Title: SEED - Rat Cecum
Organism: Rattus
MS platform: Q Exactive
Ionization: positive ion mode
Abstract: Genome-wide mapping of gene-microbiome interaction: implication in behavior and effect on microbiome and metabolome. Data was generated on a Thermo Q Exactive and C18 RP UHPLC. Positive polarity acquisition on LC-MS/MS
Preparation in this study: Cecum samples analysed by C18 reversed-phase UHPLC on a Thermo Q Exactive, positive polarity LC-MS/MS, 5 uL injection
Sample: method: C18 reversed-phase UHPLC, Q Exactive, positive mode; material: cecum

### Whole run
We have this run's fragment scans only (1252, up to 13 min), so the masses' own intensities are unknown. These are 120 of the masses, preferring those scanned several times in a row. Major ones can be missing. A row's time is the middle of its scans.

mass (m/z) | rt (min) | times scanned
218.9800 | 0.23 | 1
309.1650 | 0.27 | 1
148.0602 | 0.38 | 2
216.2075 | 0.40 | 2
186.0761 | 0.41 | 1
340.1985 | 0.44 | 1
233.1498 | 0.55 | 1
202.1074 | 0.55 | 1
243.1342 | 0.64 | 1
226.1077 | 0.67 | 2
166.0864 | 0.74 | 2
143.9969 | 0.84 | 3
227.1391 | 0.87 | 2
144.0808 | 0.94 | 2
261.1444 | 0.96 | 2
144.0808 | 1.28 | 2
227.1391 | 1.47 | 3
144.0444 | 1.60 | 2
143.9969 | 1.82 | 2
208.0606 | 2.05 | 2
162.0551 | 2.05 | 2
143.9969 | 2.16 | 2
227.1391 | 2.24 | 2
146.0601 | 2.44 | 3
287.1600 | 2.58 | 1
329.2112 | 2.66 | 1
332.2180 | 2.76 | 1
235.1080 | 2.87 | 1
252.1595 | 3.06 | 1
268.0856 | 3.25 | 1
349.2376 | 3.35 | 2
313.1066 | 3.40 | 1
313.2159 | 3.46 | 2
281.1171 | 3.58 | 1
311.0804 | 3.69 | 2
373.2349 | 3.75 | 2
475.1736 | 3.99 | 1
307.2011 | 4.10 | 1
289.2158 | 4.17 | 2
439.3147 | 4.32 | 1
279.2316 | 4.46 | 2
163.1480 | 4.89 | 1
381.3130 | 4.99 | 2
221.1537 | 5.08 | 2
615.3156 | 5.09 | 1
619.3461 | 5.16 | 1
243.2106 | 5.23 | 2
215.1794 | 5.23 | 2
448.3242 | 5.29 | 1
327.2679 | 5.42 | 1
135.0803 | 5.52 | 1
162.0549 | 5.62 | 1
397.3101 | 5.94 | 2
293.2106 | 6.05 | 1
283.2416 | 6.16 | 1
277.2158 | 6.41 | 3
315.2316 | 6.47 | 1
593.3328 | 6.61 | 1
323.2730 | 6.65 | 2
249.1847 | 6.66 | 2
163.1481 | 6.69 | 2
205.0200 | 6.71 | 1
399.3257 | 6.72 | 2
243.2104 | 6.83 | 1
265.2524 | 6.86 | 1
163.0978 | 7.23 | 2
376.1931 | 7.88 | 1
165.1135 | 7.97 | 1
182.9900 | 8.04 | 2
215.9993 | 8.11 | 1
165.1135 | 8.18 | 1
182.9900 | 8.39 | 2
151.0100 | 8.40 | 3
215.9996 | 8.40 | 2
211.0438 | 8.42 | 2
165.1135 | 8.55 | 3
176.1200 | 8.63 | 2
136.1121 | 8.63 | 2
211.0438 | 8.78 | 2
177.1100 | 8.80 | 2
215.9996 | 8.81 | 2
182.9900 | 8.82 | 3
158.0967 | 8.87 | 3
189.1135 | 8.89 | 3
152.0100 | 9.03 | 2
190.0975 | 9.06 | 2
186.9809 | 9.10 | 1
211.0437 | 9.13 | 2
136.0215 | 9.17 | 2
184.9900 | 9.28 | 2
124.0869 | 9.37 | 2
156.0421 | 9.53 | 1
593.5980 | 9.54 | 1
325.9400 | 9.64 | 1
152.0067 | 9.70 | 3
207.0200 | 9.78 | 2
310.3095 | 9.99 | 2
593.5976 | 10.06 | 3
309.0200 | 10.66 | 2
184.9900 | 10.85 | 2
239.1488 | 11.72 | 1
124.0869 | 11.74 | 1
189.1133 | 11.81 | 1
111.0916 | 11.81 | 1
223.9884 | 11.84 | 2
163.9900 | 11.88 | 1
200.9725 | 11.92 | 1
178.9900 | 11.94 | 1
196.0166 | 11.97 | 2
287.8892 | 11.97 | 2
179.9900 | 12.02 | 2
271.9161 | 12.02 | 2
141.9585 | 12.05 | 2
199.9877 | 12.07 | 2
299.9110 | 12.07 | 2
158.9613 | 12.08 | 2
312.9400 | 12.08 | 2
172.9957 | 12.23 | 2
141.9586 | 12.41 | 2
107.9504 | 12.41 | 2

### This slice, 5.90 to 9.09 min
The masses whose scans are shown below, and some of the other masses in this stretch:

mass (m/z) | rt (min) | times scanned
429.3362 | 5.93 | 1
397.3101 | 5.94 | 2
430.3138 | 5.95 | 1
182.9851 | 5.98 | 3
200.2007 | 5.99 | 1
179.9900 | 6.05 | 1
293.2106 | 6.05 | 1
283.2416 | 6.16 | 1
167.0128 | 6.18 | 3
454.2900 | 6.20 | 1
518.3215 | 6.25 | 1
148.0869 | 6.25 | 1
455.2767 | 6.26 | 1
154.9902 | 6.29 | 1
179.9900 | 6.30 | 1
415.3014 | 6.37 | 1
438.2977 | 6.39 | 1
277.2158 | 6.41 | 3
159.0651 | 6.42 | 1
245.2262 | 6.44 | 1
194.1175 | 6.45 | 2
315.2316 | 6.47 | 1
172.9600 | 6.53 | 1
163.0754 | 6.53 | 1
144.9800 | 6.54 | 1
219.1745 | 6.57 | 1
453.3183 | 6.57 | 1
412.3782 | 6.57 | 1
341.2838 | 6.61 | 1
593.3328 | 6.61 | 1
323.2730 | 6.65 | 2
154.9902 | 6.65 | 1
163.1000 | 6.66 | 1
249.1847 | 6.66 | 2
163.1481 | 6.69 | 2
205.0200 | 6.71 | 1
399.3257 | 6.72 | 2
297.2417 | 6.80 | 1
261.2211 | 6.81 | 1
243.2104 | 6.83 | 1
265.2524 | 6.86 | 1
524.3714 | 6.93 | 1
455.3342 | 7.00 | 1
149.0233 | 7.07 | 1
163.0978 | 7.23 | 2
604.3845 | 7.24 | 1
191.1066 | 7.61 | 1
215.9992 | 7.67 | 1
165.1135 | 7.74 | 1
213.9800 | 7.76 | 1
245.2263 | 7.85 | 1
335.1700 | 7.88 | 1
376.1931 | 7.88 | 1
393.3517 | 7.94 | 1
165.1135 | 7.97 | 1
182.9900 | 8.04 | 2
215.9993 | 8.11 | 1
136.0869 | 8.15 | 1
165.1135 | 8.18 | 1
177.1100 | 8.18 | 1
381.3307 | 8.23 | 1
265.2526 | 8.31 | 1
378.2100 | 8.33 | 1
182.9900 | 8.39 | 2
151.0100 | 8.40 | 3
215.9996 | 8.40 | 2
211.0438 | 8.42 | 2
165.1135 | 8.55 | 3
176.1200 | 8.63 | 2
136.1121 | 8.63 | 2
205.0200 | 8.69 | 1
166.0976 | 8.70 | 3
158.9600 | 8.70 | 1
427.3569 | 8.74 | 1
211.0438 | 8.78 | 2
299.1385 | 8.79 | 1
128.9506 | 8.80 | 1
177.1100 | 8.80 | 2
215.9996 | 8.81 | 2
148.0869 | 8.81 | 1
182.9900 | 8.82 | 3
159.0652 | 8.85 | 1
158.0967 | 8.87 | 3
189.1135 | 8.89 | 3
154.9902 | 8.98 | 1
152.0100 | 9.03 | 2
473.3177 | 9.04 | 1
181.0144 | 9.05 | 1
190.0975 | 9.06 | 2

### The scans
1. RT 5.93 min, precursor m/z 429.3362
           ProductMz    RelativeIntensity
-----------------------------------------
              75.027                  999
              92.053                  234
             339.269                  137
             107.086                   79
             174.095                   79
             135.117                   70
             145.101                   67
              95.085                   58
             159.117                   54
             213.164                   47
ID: Tentative composition C28H45O3+. This ion alone may not settle the call. Much of the strong signal is not assigned to this ion.

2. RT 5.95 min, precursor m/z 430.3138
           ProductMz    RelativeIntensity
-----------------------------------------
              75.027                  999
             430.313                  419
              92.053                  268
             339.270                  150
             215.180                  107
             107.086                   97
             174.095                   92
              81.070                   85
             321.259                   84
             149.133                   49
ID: Ion C27H44NOS+, likely [M+H-2H2O]+ of C27H47NO3S; structure open. Confidence 0.81.
Peak formulas, by exact mass: 430.313: precursor; 215.180: C16H23+; 174.095: C8H16NOS+; 149.133: C11H17+; 107.086: C8H11+; 92.053: C3H10NS+; 81.070: C6H9+; 75.027: C3H7S+
Ranked candidates for C27H47NO3S [M+H-2H2O]+: CSCCNC(=O)CCC(C)C1CCC2C3C(O)CC4CC(O)CCC4(C)C3CCC12C (0.24); CSCCNC(=O)CCC(C)C1CCC2C3CC(O)C4CC(O)CCC4(C)C3CCC12C (in silico) (0.11); CSCCNC(=O)CCC(C)C1CCC2C3CCC4CC(O)CCC4(C)C3CC(O)C12C (0.04); not listed (0.61)

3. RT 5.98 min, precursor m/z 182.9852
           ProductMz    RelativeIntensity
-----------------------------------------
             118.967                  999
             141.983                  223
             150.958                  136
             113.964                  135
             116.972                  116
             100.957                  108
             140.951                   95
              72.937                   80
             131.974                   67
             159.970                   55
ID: Likely inorganic or metal-containing ion. Confidence 0.80.

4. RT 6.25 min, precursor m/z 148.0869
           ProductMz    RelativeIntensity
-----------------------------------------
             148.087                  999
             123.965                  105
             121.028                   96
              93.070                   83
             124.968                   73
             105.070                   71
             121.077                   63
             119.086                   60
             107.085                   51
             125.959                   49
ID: Tentative composition C8H10N3+.

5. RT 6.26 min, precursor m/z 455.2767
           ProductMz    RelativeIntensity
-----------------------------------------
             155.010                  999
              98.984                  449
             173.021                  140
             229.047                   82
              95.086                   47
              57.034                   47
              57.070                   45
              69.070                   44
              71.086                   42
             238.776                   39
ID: Tentatively the lipid LPG O-15:1 (C21H43O8P, [M+H]+). Confidence 0.50.
Peak formulas, by exact mass: 229.047: C6H14O7P+; 173.021: C3H10O6P+; 155.010: C3H8O5P+; 98.984: H4O4P+; 95.086: C7H11+; 71.086: C5H11+; 69.070: C5H9+; 57.070: C4H9+; 57.034: C3H5O+

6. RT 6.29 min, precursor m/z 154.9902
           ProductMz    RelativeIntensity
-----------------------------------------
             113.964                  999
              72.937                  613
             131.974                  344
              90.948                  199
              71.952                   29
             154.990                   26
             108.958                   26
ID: Likely inorganic or metal-containing ion. Confidence 0.80.

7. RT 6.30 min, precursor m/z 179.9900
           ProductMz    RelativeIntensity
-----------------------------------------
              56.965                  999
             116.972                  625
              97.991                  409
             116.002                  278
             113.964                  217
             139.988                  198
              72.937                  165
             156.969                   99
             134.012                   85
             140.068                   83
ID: Likely inorganic or metal-containing ion. Confidence 0.80.

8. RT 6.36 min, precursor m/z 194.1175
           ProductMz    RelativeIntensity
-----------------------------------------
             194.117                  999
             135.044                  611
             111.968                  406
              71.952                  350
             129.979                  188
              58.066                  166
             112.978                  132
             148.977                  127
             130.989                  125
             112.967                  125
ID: Ion C11H16NO2+, likely [M]+ of C11H16NO2; structure open.

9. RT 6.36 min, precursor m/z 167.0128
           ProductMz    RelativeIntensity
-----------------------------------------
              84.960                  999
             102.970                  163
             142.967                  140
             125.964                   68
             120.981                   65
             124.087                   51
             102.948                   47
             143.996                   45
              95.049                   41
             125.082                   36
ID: Likely inorganic or metal-containing ion. Confidence 0.80.

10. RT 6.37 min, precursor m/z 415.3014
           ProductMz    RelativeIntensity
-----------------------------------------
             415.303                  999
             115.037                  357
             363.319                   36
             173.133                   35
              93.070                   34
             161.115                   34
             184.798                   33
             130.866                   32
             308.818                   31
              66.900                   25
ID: Tentative composition C21H44NaO6+. This scan alone may not settle the call. Confidence 0.87.
Peak formulas, by exact mass: 415.303: precursor; 173.133: C13H17+; 115.037: C3H8NaO3+; 93.070: C7H9+

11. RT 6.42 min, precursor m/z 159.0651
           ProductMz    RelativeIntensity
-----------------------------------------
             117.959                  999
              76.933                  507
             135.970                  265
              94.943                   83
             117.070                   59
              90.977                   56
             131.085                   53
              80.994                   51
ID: Likely inorganic or metal-containing ion. Confidence 0.80.

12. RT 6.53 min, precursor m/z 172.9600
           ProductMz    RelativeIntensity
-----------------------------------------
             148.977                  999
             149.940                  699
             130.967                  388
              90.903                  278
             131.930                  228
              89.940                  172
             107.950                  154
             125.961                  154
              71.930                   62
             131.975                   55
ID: Likely inorganic or metal-containing ion. Confidence 0.80.

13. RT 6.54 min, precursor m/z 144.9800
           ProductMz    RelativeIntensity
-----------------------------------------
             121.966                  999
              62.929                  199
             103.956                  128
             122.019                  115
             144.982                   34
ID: Likely inorganic or metal-containing ion. Confidence 0.80.

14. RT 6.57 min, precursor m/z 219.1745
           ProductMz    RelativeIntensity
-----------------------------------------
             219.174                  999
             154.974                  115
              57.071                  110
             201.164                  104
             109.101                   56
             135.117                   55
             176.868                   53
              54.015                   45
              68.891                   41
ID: Tentative composition C15H23O+. Confidence 0.85.
Peak formulas, by exact mass: 219.174: precursor; 201.164: C15H21+ (loss of H2O); 135.117: C10H15+ (loss of C5H8O); 109.101: C8H13+; 57.071: C4H9+
Ranked candidates for C15H22O [M+H]+: CC1CC2CC1CC2C1CC2CC1C1OC21 (0.22); CC1=CC23OC(CCC2(C)C)C(C)=C3CC1 (0.06); not listed (0.72)

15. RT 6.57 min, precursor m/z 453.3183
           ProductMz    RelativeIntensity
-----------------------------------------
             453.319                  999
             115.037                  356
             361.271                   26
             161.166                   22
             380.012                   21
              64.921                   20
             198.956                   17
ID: Tentative composition C24H46NaO6+. Confidence 0.62.
Peak formulas, by exact mass: 453.319: precursor; 361.271: C21H38NaO3+ (loss of C3H8O3); 115.037: C3H8NaO3+
Ranked candidates for C24H46O6 [M+Na]+: Sorbitan stearate, CCCCCCCCCCCCCCCCCC(=O)OCC(O)C1OCC(O)C1O (0.46); not listed (0.54)

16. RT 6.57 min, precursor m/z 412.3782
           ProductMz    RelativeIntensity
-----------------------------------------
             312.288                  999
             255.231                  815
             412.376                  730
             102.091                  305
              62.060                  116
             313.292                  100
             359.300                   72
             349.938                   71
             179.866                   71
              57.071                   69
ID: Ion C25H50NO3+, likely [M+H]+ of C25H49NO3; structure open. Confidence 0.86. Likely class: Fatty Acyls.
Peak formulas, by exact mass: 412.376: precursor; 255.231: C16H31O2+; 102.091: C5H12NO+; 62.060: C2H8NO+; 57.071: C4H9+
Ranked candidates for C25H49NO3 [M+H]+: CCCCCCCCCCCCCC(=O)OCCN1C(C)(C)CC(O)CC1(C)C (in silico) (0.18); not listed (0.82)

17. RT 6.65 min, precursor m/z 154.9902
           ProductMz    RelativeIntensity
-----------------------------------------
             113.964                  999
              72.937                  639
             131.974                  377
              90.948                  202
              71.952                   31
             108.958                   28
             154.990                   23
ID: Likely inorganic or metal-containing ion. Confidence 0.80.

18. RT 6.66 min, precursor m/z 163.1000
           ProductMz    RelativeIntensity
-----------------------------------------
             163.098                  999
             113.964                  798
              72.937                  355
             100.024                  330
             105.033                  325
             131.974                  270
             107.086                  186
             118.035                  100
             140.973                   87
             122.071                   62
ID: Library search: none. No formula scored well. Low-mass fragments fit 107.086 C8H11+.

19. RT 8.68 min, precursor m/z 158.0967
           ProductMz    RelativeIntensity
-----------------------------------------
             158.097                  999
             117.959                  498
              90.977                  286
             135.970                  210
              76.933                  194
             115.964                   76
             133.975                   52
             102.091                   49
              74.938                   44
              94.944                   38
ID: Likely inorganic or metal-containing ion. Confidence 0.80.

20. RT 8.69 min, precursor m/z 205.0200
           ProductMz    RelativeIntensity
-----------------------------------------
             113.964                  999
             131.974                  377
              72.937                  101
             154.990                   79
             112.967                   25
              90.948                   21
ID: Likely inorganic or metal-containing ion. Confidence 0.80.

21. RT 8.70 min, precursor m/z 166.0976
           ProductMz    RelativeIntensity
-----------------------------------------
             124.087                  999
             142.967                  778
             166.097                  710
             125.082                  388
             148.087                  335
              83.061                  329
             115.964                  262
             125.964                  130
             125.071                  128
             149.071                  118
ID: Ion C8H12N3O+, likely [M+H]+ of C8H11N3O; structure open. Confidence 0.81.
Peak formulas, by exact mass: 166.097: precursor; 149.071: C8H9N2O+ (loss of NH3); 148.087: C8H10N3+ (loss of H2O); 125.071: C6H9N2O+ (loss of C2H3N); 124.087: C6H10N3+ (loss of C2H2O); 83.061: C4H7N2+ (loss of C4H5NO)

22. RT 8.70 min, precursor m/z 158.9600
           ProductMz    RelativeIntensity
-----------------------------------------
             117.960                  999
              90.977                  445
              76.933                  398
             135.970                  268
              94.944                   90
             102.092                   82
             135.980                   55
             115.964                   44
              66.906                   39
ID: Likely inorganic or metal-containing ion. Confidence 0.80.

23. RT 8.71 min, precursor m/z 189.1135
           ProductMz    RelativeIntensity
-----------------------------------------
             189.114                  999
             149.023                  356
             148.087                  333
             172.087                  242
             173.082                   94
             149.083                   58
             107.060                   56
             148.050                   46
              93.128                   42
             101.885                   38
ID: Composition C10H13N4+; not identified further. Confidence 0.92.
Peak formulas, by exact mass: 189.114: precursor; 173.082: C9H9N4+ (loss of CH4); 172.087: C10H10N3+ (loss of NH3); 149.083: C7H9N4+ (loss of C3H4); 148.087: C8H10N3+ (loss of C2H3N); 107.060: C6H7N2+ (loss of C4H6N2)

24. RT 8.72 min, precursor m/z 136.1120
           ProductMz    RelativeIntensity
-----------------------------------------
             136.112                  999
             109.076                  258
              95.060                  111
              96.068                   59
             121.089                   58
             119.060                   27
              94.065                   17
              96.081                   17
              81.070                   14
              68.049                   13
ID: Composition C9H14N+; not identified further.

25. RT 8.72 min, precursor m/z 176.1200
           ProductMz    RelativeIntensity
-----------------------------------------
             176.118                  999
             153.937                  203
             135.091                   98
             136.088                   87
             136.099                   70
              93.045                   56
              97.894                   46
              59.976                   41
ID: Tentative composition C10H14N3+. Confidence 0.72.
Peak formulas, by exact mass: 176.118: precursor; 136.099: C8H12N2+•; 136.088: C7H10N3+ (loss of C3H4); 135.091: C8H11N2+ (loss of C2H3N); 93.045: C5H5N2+ (loss of C5H9N)

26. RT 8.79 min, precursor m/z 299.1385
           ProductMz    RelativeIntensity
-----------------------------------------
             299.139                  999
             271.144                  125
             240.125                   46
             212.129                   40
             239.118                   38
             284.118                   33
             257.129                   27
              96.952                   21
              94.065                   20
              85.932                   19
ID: Ion C17H19N2O3+, likely [M+H]+ of C17H18N2O3; structure open. This scan alone may not settle the call. Confidence 0.80.
Peak formulas, by exact mass: 299.139: precursor; 271.144: C16H19N2O2+ (loss of CO); 257.129: C15H17N2O2+ (loss of C2H2O); 240.125: C15H16N2O+•; 239.118: C15H15N2O+ (loss of C2H4O2); 94.065: C6H8N+
Ranked candidates for C17H18N2O3 [M+H]+: COC(=O)C1CCC2CCC(c3ccc(C#N)cc3)C(=O)N21 (0.05); methyl 1-(8-formylquinolin-6-yl)piperidine-2-carboxylate, COC(=O)C1CCCCN1c1cc(C=O)c2ncccc2c1 (0.03); COC(=O)Cc1ccc(-n2nc(C)c3c2CCCC3=O)cc1 (0.03); not listed (0.89)

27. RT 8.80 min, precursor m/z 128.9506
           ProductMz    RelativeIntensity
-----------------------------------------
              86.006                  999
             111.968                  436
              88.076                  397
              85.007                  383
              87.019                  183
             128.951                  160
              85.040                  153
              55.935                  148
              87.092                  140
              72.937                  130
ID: Likely inorganic or metal-containing ion. This scan alone may not settle the call. Confidence 0.78.

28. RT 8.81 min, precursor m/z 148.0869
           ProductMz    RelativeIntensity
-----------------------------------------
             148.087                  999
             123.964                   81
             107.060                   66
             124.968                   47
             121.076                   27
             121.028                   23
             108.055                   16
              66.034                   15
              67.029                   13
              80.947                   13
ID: Composition C8H10N3+; not identified further.

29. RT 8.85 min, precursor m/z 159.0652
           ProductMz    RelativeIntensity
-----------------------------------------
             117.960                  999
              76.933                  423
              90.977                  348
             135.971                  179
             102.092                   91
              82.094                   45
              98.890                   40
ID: Likely inorganic or metal-containing ion. This scan alone may not settle the call. Confidence 0.78.

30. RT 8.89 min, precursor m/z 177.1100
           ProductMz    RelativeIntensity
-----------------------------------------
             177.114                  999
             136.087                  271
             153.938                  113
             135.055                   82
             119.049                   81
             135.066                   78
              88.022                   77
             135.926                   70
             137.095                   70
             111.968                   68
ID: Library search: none. No formula scored well.

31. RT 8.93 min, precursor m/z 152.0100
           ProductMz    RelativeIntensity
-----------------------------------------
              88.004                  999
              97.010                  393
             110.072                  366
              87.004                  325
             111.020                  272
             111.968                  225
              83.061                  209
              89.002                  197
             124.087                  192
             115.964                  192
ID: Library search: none. No formula scored well.

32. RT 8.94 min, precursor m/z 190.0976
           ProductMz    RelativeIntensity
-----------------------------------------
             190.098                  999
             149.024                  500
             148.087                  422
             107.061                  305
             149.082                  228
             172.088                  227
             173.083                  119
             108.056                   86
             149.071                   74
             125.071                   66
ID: Ion C10H12N3O+, likely [M+H]+ of C10H11N3O; structure open. Confidence 0.81.
Peak formulas, by exact mass: 190.098: precursor; 172.088: C10H10N3+ (loss of H2O); 149.071: C8H9N2O+ (loss of C2H3N); 148.087: C8H10N3+ (loss of C2H2O); 125.071: C6H9N2O+ (loss of C4H3N); 108.056: C5H6N3+ (loss of C5H6O); 107.061: C6H7N2+ (loss of C4H5NO)
Ranked candidates for C10H11N3O [M+H]+: 2-(4-aminophenyl)-5-methyl-4H-pyrazol-3-one, CC1=NN(c2ccc(N)cc2)C(=O)C1 (0.21); not listed (0.79)

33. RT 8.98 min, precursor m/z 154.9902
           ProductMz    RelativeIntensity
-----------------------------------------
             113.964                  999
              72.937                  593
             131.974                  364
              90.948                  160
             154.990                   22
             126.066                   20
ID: Likely inorganic or metal-containing ion. Confidence 0.80.

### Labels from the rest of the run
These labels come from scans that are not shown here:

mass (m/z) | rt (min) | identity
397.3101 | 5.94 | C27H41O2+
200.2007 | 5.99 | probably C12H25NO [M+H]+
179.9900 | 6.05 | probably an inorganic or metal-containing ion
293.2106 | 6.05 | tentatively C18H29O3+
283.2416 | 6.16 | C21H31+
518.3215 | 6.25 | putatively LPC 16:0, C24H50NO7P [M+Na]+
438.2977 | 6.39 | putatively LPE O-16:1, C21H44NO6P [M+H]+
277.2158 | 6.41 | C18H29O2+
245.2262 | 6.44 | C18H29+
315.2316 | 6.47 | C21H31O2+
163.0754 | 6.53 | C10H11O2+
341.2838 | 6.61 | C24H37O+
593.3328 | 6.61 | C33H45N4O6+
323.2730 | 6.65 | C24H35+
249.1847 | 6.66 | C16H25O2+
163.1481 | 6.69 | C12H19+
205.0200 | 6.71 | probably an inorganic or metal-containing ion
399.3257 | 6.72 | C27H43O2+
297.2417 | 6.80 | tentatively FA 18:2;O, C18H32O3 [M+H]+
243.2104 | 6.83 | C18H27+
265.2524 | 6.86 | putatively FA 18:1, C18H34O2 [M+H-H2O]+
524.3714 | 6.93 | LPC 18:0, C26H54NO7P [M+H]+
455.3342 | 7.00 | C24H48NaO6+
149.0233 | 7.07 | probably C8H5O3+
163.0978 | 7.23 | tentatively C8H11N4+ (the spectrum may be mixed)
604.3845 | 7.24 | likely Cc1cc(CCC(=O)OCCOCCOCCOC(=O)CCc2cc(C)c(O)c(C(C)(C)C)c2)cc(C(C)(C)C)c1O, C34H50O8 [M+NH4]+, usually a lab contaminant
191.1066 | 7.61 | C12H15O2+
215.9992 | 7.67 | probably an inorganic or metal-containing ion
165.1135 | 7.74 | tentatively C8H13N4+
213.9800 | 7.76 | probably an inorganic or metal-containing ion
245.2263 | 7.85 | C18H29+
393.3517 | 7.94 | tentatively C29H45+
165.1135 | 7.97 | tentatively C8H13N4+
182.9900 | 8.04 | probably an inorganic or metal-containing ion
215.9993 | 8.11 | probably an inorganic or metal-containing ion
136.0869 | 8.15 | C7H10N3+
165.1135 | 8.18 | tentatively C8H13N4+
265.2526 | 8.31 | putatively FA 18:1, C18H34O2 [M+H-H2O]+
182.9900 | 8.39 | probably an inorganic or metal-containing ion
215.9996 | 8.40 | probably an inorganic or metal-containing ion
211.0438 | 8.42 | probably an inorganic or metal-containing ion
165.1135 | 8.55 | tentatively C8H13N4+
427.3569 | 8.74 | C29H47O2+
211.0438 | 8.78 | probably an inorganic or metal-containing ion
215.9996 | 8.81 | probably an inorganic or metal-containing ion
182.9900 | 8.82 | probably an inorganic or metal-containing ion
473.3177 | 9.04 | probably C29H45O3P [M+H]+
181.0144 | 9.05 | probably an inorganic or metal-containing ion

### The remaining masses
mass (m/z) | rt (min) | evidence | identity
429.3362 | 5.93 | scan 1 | tentatively C28H45O3+ (the spectrum may be mixed)
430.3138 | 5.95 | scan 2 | probably C27H47NO3S [M+H-2H2O]+
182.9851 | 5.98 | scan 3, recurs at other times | probably an inorganic or metal-containing ion (perhaps background, or a peak's tail)
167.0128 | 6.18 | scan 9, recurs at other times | probably an inorganic or metal-containing ion (perhaps background, or a peak's tail)
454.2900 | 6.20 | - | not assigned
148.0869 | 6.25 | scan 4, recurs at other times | tentatively C8H10N3+ (perhaps background, or a peak's tail)
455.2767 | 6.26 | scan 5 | tentatively LPG O-15:1, C21H43O8P [M+H]+
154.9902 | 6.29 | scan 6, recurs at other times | probably an inorganic or metal-containing ion (perhaps background, or a peak's tail)
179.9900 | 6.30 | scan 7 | probably an inorganic or metal-containing ion
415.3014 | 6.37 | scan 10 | tentatively C21H44NaO6+
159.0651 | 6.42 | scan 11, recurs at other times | probably an inorganic or metal-containing ion (perhaps background, or a peak's tail)
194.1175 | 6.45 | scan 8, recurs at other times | probably C11H16NO2 [M]+ (perhaps background, or a peak's tail)
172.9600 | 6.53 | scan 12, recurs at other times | probably an inorganic or metal-containing ion (perhaps background, or a peak's tail)
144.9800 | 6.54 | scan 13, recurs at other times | probably an inorganic or metal-containing ion (perhaps background, or a peak's tail)
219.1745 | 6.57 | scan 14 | tentatively C15H23O+
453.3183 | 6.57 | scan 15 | tentatively C24H46NaO6+
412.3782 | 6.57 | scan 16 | probably C25H49NO3 [M+H]+
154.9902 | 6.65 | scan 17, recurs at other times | probably an inorganic or metal-containing ion (perhaps background, or a peak's tail)
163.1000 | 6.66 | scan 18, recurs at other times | not assigned (perhaps background, or a peak's tail)
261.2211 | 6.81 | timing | probably [M+H-2H2O]+ of the molecule that gives 297.2417 (tentatively FA 18:2;O)
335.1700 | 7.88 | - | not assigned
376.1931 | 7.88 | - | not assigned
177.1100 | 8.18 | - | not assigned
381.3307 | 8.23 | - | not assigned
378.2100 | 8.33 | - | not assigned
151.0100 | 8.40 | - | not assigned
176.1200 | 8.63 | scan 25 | tentatively C10H14N3+
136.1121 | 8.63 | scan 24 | probably C9H14N+
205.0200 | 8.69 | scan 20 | probably an inorganic or metal-containing ion
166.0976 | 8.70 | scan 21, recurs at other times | probably C8H11N3O [M+H]+ (perhaps background, or a peak's tail)
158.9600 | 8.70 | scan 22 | probably an inorganic or metal-containing ion
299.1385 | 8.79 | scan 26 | probably C17H18N2O3 [M+H]+
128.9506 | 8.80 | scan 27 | probably an inorganic or metal-containing ion
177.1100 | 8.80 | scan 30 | not assigned
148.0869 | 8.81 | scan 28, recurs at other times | probably C8H10N3+ (perhaps background, or a peak's tail)
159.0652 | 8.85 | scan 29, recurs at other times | probably an inorganic or metal-containing ion (perhaps background, or a peak's tail)
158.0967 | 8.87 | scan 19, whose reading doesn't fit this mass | not assigned
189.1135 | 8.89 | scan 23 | C10H13N4+
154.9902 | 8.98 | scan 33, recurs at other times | probably an inorganic or metal-containing ion (perhaps background, or a peak's tail)
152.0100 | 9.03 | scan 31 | not assigned
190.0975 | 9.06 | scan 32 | probably C10H11N3O [M+H]+

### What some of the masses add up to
- At 6.80 min, 2 masses probably come from one molecule, tentatively FA 18:2;O (C18H32O3): 297.2417 [M+H]+ and 261.2211 [M+H-2H2O]+.